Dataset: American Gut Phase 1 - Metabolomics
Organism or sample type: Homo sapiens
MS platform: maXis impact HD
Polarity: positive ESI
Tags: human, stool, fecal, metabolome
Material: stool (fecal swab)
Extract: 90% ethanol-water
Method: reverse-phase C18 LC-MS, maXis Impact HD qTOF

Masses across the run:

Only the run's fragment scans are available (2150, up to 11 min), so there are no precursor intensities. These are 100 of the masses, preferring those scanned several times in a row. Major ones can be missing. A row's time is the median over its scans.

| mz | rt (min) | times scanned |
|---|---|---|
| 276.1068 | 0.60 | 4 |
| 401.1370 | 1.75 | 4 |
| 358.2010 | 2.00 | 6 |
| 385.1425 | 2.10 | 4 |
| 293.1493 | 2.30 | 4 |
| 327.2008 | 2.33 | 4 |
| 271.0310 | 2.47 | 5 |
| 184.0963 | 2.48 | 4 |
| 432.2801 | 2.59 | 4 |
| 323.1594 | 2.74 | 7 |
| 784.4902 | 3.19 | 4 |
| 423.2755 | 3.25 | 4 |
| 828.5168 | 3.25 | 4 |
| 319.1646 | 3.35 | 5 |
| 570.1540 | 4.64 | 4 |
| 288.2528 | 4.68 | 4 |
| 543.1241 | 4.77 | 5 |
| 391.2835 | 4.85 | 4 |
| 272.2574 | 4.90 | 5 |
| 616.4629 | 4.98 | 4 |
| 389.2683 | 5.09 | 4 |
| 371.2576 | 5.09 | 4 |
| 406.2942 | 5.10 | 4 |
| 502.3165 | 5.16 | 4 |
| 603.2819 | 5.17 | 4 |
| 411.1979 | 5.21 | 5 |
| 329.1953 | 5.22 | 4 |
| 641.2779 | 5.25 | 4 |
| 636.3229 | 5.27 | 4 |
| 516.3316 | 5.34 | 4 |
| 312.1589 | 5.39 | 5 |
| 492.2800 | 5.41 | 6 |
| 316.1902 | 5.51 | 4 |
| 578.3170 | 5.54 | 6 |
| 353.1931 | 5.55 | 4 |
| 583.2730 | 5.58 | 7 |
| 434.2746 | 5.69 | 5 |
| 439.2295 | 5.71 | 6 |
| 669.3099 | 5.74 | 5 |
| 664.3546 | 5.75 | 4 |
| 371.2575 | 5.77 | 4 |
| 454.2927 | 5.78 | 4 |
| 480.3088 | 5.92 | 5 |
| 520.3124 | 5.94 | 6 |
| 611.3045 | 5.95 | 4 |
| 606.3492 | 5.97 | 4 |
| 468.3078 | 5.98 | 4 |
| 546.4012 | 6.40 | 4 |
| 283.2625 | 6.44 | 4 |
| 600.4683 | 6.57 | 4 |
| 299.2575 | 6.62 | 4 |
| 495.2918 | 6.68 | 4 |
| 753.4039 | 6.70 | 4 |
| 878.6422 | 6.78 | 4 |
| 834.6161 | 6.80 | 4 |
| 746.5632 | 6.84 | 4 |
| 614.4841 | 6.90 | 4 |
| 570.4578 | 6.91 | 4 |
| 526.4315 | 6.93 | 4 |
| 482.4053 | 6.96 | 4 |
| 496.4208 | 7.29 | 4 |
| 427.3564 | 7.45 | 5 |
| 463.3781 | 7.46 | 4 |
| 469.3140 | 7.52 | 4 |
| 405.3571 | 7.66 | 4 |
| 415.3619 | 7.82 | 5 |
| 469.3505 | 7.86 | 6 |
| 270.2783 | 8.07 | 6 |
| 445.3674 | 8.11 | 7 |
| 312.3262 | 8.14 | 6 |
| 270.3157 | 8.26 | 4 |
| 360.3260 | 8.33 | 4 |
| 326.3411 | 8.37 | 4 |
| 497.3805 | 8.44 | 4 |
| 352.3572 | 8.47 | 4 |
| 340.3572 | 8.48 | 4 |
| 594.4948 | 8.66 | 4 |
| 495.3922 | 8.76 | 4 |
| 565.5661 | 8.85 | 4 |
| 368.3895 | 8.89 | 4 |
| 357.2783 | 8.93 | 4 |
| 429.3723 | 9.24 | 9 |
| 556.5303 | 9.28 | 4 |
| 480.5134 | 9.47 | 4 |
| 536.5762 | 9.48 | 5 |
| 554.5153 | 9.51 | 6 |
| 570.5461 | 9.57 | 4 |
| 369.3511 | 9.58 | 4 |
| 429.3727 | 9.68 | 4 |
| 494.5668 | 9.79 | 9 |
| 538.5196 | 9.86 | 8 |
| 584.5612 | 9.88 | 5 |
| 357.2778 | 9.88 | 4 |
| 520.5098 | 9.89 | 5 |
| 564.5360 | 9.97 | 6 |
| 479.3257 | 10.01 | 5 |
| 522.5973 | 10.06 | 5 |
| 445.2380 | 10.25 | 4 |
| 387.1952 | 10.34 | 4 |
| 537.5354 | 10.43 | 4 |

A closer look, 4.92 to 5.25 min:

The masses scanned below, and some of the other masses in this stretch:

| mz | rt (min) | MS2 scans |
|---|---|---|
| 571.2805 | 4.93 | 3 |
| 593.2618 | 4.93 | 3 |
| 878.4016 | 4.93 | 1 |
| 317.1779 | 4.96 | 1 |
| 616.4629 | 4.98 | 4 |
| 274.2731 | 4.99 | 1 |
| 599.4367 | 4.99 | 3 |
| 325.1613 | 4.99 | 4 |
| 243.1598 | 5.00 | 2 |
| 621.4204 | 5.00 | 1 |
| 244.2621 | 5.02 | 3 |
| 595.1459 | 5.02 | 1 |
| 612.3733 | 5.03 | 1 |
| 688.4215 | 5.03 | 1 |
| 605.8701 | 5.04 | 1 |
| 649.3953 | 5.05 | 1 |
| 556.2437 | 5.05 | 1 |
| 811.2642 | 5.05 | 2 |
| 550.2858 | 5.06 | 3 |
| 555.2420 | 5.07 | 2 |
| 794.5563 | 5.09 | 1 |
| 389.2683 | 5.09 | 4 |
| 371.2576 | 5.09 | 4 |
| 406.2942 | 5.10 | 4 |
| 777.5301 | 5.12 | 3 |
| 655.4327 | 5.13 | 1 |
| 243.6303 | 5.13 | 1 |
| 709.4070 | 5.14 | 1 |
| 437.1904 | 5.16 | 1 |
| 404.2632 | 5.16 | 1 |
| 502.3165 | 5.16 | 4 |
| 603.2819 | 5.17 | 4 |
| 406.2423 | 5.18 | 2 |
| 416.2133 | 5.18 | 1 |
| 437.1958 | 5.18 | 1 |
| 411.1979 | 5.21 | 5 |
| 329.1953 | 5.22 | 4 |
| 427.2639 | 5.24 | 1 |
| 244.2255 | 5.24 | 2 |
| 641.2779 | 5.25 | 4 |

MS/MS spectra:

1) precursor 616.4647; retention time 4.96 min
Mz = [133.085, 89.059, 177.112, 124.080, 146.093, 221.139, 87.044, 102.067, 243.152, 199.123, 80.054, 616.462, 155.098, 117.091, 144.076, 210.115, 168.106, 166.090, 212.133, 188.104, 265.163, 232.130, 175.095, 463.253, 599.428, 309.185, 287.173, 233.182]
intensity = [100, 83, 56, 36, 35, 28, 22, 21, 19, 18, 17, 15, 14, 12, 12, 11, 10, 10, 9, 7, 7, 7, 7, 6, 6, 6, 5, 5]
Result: Tentative composition C30H66NO11+. (p = 0.59).
Peak formulas, by exact mass: 87.044 = C4H7O2+; 89.059 = C4H9O2+; 117.091 = C6H13O2+; 175.095 = C8H15O4+; 265.163 = C12H25O6+; 309.185 = C21H25O2+; 616.462 = C30H66NO11+ precursor

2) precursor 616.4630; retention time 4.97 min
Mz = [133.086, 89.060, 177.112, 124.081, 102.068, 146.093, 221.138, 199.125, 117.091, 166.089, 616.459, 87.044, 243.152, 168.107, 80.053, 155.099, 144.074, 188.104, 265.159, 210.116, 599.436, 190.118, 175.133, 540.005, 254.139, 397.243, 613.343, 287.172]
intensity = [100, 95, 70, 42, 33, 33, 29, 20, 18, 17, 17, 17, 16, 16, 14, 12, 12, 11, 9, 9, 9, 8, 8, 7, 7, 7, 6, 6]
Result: Likely formula C30H62O11 ([M+NH4]+, ion C30H66NO11+). (p = 0.75).
Peak formulas, by exact mass: 87.044 = C4H7O2+; 89.060 = C4H9O2+; 175.133 = C9H19O3+; 254.139 = C13H20NO4+; 265.159 = C19H21O+; 599.436 = C30H63O11+ loss of NH3; 616.459 = C30H66NO11+ precursor
Chance of each structure for C30H62O11 [M+NH4]+: CCCCCCCCCCOCCOCCOCCOCCOCCOCCOCCOCCOCCOCCO 14%; none of these 86%

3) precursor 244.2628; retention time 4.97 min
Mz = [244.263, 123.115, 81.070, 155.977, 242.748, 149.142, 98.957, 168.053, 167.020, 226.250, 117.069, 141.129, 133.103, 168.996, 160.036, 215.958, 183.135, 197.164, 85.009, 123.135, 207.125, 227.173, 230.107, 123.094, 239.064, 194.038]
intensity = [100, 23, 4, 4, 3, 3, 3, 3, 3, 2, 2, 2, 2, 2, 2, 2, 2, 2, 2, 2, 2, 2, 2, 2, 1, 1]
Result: Tentative composition C15H34NO+. This scan alone may not settle the call.

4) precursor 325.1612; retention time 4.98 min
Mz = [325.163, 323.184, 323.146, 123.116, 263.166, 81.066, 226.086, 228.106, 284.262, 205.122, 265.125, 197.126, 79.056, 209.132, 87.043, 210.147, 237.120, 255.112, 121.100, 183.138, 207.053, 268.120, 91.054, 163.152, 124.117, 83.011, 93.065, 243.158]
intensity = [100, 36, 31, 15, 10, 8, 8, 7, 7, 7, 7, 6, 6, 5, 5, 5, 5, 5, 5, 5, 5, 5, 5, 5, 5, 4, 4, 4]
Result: Tentative composition C15H26NaO6+. This scan alone may not settle the call.

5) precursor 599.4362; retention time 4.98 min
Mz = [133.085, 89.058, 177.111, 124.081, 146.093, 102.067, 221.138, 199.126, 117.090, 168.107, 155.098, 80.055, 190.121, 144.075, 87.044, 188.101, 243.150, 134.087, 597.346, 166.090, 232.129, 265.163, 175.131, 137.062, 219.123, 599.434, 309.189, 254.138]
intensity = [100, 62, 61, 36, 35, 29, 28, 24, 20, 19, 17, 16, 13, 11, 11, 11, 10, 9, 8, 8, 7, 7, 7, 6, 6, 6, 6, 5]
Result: Elutes with scan 2, and together they fit one molecule, C30H62O11, as [M+NH4]+ there and [M+H]+ here. So this ion is probably C30H63O11+.
Peak formulas, by exact mass: 87.044 = C4H7O2+; 117.090 = C6H13O2+; 175.131 = C9H19O3+; 265.163 = C12H25O6+; 309.189 = C14H29O7+; 599.434 = C30H63O11+ precursor

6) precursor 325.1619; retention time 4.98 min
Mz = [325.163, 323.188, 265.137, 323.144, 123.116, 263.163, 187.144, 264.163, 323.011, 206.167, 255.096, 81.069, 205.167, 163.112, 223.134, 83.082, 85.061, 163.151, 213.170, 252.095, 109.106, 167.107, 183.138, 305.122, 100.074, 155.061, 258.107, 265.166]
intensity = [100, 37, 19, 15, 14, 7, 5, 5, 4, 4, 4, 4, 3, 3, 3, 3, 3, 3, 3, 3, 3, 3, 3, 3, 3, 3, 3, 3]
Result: Tentative composition C15H26NaO6+.

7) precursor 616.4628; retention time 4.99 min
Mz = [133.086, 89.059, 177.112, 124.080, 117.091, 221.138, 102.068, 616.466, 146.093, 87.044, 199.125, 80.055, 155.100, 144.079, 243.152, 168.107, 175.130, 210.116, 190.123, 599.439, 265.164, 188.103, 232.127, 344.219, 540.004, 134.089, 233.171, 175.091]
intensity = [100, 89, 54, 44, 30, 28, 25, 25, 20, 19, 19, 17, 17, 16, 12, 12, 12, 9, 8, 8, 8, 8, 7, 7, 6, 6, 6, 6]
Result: Likely formula C30H62O11 ([M+NH4]+, ion C30H66NO11+). (p = 0.75).
Peak formulas, by exact mass: 87.044 = C4H7O2+; 89.059 = C4H9O2+; 117.091 = C6H13O2+; 190.123 = C12H16NO+; 265.164 = C12H25O6+; 616.466 = C30H66NO11+ precursor
Chance of each structure for C30H62O11 [M+NH4]+: CCCCCCCCCCOCCOCCOCCOCCOCCOCCOCCOCCOCCOCCO 14%; none of these 86%

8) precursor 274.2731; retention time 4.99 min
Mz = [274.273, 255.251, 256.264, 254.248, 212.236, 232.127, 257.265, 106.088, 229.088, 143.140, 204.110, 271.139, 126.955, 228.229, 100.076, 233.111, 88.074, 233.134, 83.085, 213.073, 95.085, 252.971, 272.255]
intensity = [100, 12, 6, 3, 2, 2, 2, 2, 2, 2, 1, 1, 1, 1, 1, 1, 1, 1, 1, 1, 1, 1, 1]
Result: Tentative composition C16H36NO2+.

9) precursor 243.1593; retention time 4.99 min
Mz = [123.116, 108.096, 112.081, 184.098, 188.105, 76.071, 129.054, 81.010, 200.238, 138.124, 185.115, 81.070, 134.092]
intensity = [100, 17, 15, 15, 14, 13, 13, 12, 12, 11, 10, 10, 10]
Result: Likely formula C13H22O4 ([M+H]+, ion C13H23O4+). This scan alone may not settle the call. (p = 0.88).
Peak formulas, by exact mass: 81.070 = C6H9+; 123.116 = C9H15+; 129.054 = C6H9O3+; 185.115 = C10H17O3+ loss of C3H6O

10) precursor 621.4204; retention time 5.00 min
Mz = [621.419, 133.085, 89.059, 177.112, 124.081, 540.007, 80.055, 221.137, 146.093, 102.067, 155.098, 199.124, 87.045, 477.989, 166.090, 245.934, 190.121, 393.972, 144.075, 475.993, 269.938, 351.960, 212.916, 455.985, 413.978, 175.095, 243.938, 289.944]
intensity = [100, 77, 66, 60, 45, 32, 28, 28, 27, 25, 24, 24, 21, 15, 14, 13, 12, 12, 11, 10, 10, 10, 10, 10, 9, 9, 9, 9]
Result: Comes out with scan 2, and together they fit one molecule, C30H62O11, as [M+NH4]+ there and [M+Na]+ here. So this ion is probably C30H62NaO11+.

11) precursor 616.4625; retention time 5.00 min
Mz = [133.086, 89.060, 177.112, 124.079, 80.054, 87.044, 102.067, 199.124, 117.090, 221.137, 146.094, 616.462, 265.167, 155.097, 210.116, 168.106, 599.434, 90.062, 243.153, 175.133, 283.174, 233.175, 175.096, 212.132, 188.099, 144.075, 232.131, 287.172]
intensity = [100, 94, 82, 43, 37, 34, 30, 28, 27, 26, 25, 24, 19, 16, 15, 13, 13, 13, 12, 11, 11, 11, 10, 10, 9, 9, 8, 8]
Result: Likely formula C30H62O11 ([M+NH4]+, ion C30H66NO11+). (p = 0.74).
Peak formulas, by exact mass: 87.044 = C4H7O2+; 89.060 = C4H9O2+; 117.090 = C6H13O2+; 175.096 = C8H15O4+; 232.131 = C14H18NO2+; 233.175 = C12H25O4+; 265.167 = C15H23NO3+•; 283.174 = C12H27O7+; 599.434 = C30H63O11+ loss of NH3; 616.462 = C30H66NO11+ precursor
Chance of each structure for C30H62O11 [M+NH4]+: CCCCCCCCCCOCCOCCOCCOCCOCCOCCOCCOCCOCCOCCO 14%; none of these 86%

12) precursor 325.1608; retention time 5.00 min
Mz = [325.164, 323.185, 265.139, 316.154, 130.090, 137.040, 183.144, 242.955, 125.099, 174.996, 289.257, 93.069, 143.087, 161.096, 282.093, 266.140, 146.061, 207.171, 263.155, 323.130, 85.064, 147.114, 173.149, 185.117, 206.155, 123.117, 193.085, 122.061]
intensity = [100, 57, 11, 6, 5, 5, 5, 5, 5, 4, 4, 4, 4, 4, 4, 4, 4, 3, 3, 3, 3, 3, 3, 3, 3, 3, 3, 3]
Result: Neutral losses: C2H4O2 to 265.139. By mass alone: 93.069 C7H9+. No confident formula. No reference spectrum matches.

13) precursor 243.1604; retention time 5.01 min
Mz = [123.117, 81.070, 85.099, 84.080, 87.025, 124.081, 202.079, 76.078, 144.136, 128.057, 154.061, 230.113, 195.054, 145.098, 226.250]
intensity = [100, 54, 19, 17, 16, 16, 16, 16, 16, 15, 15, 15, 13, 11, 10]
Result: By mass alone: 123.117 C9H15+, 84.080 C5H10N+, 81.070 C6H9+. Possible markers: 84.080 (lysine or pipecolate immonium). Tentative formulas, best first: C14H19N4+ 0.35. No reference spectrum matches.

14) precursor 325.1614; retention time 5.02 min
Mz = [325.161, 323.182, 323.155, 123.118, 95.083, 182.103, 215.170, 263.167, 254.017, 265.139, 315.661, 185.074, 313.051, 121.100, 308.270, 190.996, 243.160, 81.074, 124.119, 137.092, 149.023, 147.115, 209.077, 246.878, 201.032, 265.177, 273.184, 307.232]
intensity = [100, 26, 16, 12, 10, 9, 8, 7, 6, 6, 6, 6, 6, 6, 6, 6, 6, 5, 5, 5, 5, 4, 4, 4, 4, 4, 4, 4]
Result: Tentative composition C15H26NaO6+. This scan alone may not settle the call.

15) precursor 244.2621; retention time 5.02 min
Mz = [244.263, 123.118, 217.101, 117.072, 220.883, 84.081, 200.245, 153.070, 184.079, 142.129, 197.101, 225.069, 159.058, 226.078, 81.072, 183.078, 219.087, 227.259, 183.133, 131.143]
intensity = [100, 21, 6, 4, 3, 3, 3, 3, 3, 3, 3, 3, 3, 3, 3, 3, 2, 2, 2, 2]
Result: Tentative composition C15H34NO+. This scan alone may not settle the call.

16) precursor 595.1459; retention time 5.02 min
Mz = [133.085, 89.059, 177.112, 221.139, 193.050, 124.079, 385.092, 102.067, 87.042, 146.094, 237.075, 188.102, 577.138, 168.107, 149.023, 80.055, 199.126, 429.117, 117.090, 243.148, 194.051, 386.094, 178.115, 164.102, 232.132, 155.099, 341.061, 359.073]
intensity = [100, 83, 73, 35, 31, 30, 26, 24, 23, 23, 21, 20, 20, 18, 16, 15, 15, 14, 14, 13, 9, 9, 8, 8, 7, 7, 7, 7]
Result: Tentatively O=C(O)c1ccc(C(=O)OCCOC(=O)c2ccc(C(=O)OCCOC(=O)c3ccc(C(=O)OCCO)cc3)cc2)cc1 or a related isomer (C30H26O13, [M+H]+). (p = 0.51). Class: Carboxylic acids and derivatives.
Peak formulas, by exact mass: 89.059 = C4H9O2+; 117.090 = C6H13O2+; 149.023 = C8H5O3+; 193.050 = C10H9O4+; 237.075 = C12H13O5+; 359.073 = C18H15O8+; 385.092 = C20H17O8+; 429.117 = C22H21O9+
Chance of each structure for C30H26O13 [M+H]+: O=C(O)c1ccc(C(=O)OCCOC(=O)c2ccc(C(=O)OCCOC(=O)c3ccc(C(=O)OCCO)cc3)cc2)cc1 32%; none of these 68%

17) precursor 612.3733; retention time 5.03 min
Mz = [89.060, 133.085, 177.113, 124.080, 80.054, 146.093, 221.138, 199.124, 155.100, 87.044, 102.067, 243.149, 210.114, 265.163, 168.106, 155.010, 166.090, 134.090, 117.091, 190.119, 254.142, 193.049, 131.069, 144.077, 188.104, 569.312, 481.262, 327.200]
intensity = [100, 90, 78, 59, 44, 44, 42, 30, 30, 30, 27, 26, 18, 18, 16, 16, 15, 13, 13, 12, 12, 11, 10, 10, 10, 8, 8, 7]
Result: By mass alone: 117.091 C6H13O2+, 89.060 C4H9O2+, 87.044 C4H7O2+. Possible markers: 89.060 (polyethylene glycol unit). No confident formula. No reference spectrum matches.

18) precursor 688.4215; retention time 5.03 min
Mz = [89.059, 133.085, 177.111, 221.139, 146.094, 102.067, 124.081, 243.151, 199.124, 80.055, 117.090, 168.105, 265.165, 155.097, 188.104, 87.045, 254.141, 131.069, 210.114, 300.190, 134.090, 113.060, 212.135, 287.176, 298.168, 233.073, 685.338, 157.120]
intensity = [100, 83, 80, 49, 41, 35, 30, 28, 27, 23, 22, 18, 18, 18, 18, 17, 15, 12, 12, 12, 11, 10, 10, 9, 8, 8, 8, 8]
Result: By mass alone: 113.060 C6H9O2+, 89.059 C4H9O2+. Possible markers: 89.059 (polyethylene glycol unit). No confident formula. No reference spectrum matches.

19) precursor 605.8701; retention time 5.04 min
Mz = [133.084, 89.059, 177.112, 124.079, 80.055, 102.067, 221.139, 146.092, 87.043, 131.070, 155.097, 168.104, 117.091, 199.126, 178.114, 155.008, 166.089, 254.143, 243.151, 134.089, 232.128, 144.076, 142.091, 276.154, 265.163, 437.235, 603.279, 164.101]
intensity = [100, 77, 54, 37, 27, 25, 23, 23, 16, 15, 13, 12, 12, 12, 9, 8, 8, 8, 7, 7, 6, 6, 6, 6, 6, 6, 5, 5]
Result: By mass alone: 144.076 C5H10N3O2+, 117.091 C6H13O2+, 89.059 C4H9O2+. Possible markers: 89.059 (polyethylene glycol unit). No confident formula. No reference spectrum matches.

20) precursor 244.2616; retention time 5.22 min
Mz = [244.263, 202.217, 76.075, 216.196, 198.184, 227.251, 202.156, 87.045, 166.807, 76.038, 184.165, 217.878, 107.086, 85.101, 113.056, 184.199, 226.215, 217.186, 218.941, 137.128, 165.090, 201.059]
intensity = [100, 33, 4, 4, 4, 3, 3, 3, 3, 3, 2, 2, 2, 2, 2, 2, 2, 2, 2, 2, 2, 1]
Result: By mass alone: 85.101 C6H13+, 76.075 C3H10NO+. No confident formula. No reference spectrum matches.

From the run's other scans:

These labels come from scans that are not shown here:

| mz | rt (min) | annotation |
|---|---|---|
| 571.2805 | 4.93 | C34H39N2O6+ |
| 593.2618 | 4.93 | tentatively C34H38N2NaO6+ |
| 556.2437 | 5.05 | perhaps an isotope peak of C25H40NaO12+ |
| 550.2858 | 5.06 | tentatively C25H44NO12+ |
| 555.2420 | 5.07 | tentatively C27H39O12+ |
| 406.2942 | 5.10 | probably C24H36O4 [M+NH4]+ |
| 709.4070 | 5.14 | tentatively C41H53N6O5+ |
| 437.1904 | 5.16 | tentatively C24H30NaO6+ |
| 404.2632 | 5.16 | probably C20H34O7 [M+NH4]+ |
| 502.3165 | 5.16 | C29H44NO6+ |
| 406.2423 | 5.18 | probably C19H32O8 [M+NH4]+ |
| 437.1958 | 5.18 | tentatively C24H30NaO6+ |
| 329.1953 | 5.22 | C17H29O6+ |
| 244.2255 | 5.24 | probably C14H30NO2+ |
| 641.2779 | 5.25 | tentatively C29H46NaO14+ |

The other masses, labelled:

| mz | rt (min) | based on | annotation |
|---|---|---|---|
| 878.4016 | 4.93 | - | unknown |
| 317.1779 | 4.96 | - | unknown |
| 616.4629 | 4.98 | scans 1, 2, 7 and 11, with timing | probably [M+NH4]+ of the molecule that gives 599.4367 (C30H62O11) |
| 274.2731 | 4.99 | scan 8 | tentatively C16H36NO2+ |
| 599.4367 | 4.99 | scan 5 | probably C30H62O11 [M+H]+ |
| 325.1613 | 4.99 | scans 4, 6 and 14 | tentatively C15H26NaO6+ |
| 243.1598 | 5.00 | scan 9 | probably C13H22O4 [M+H]+ |
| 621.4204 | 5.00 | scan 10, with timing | probably [M+Na]+ of the molecule that gives 599.4367 (C30H62O11) |
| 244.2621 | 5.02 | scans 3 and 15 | tentatively C15H34NO+ |
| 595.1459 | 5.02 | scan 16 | tentatively O=C(O)c1ccc(C(=O)OCCOC(=O)c2ccc(C(=O)OCCOC(=O)c3ccc(C(=O)OCCO)cc3)cc2)cc1 or an isomer, C30H26O13 [M+H]+, usually a lab contaminant |
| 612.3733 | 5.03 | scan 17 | unknown |
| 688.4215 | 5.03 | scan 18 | unknown |
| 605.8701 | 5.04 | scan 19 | unknown |
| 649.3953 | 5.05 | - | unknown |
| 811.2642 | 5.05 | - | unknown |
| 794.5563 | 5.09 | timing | probably [2M+NH4]+ of the molecule that gives 406.2942 (C24H36O4) |
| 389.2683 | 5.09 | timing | probably [M+H]+ of the molecule that gives 406.2942 (C24H36O4) |
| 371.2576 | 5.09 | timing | probably [M+H-H2O]+ of the molecule that gives 406.2942 (C24H36O4) |
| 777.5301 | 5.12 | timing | probably [2M+H]+ of the molecule that gives 406.2942 (C24H36O4) |
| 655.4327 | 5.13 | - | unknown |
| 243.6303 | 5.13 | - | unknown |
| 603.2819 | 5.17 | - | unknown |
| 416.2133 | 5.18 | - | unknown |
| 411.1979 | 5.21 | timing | probably [M+Na]+ of the molecule that gives 406.2423 (C19H32O8) |
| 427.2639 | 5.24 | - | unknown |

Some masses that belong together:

- At 4.99 min, 3 masses probably come from one molecule, C30H62O11: 599.4367 [M+H]+, 621.4204 [M+Na]+ and 616.4629 [M+NH4]+.
- At 5.10 min, 5 masses probably come from one molecule, C24H36O4: 406.2942 [M+NH4]+, 389.2683 [M+H]+, 371.2576 [M+H-H2O]+, 777.5301 [2M+H]+ and 794.5563 [2M+NH4]+.
- At 5.18 min, 2 masses probably come from one molecule, C19H32O8: 406.2423 [M+NH4]+ and 411.1979 [M+Na]+.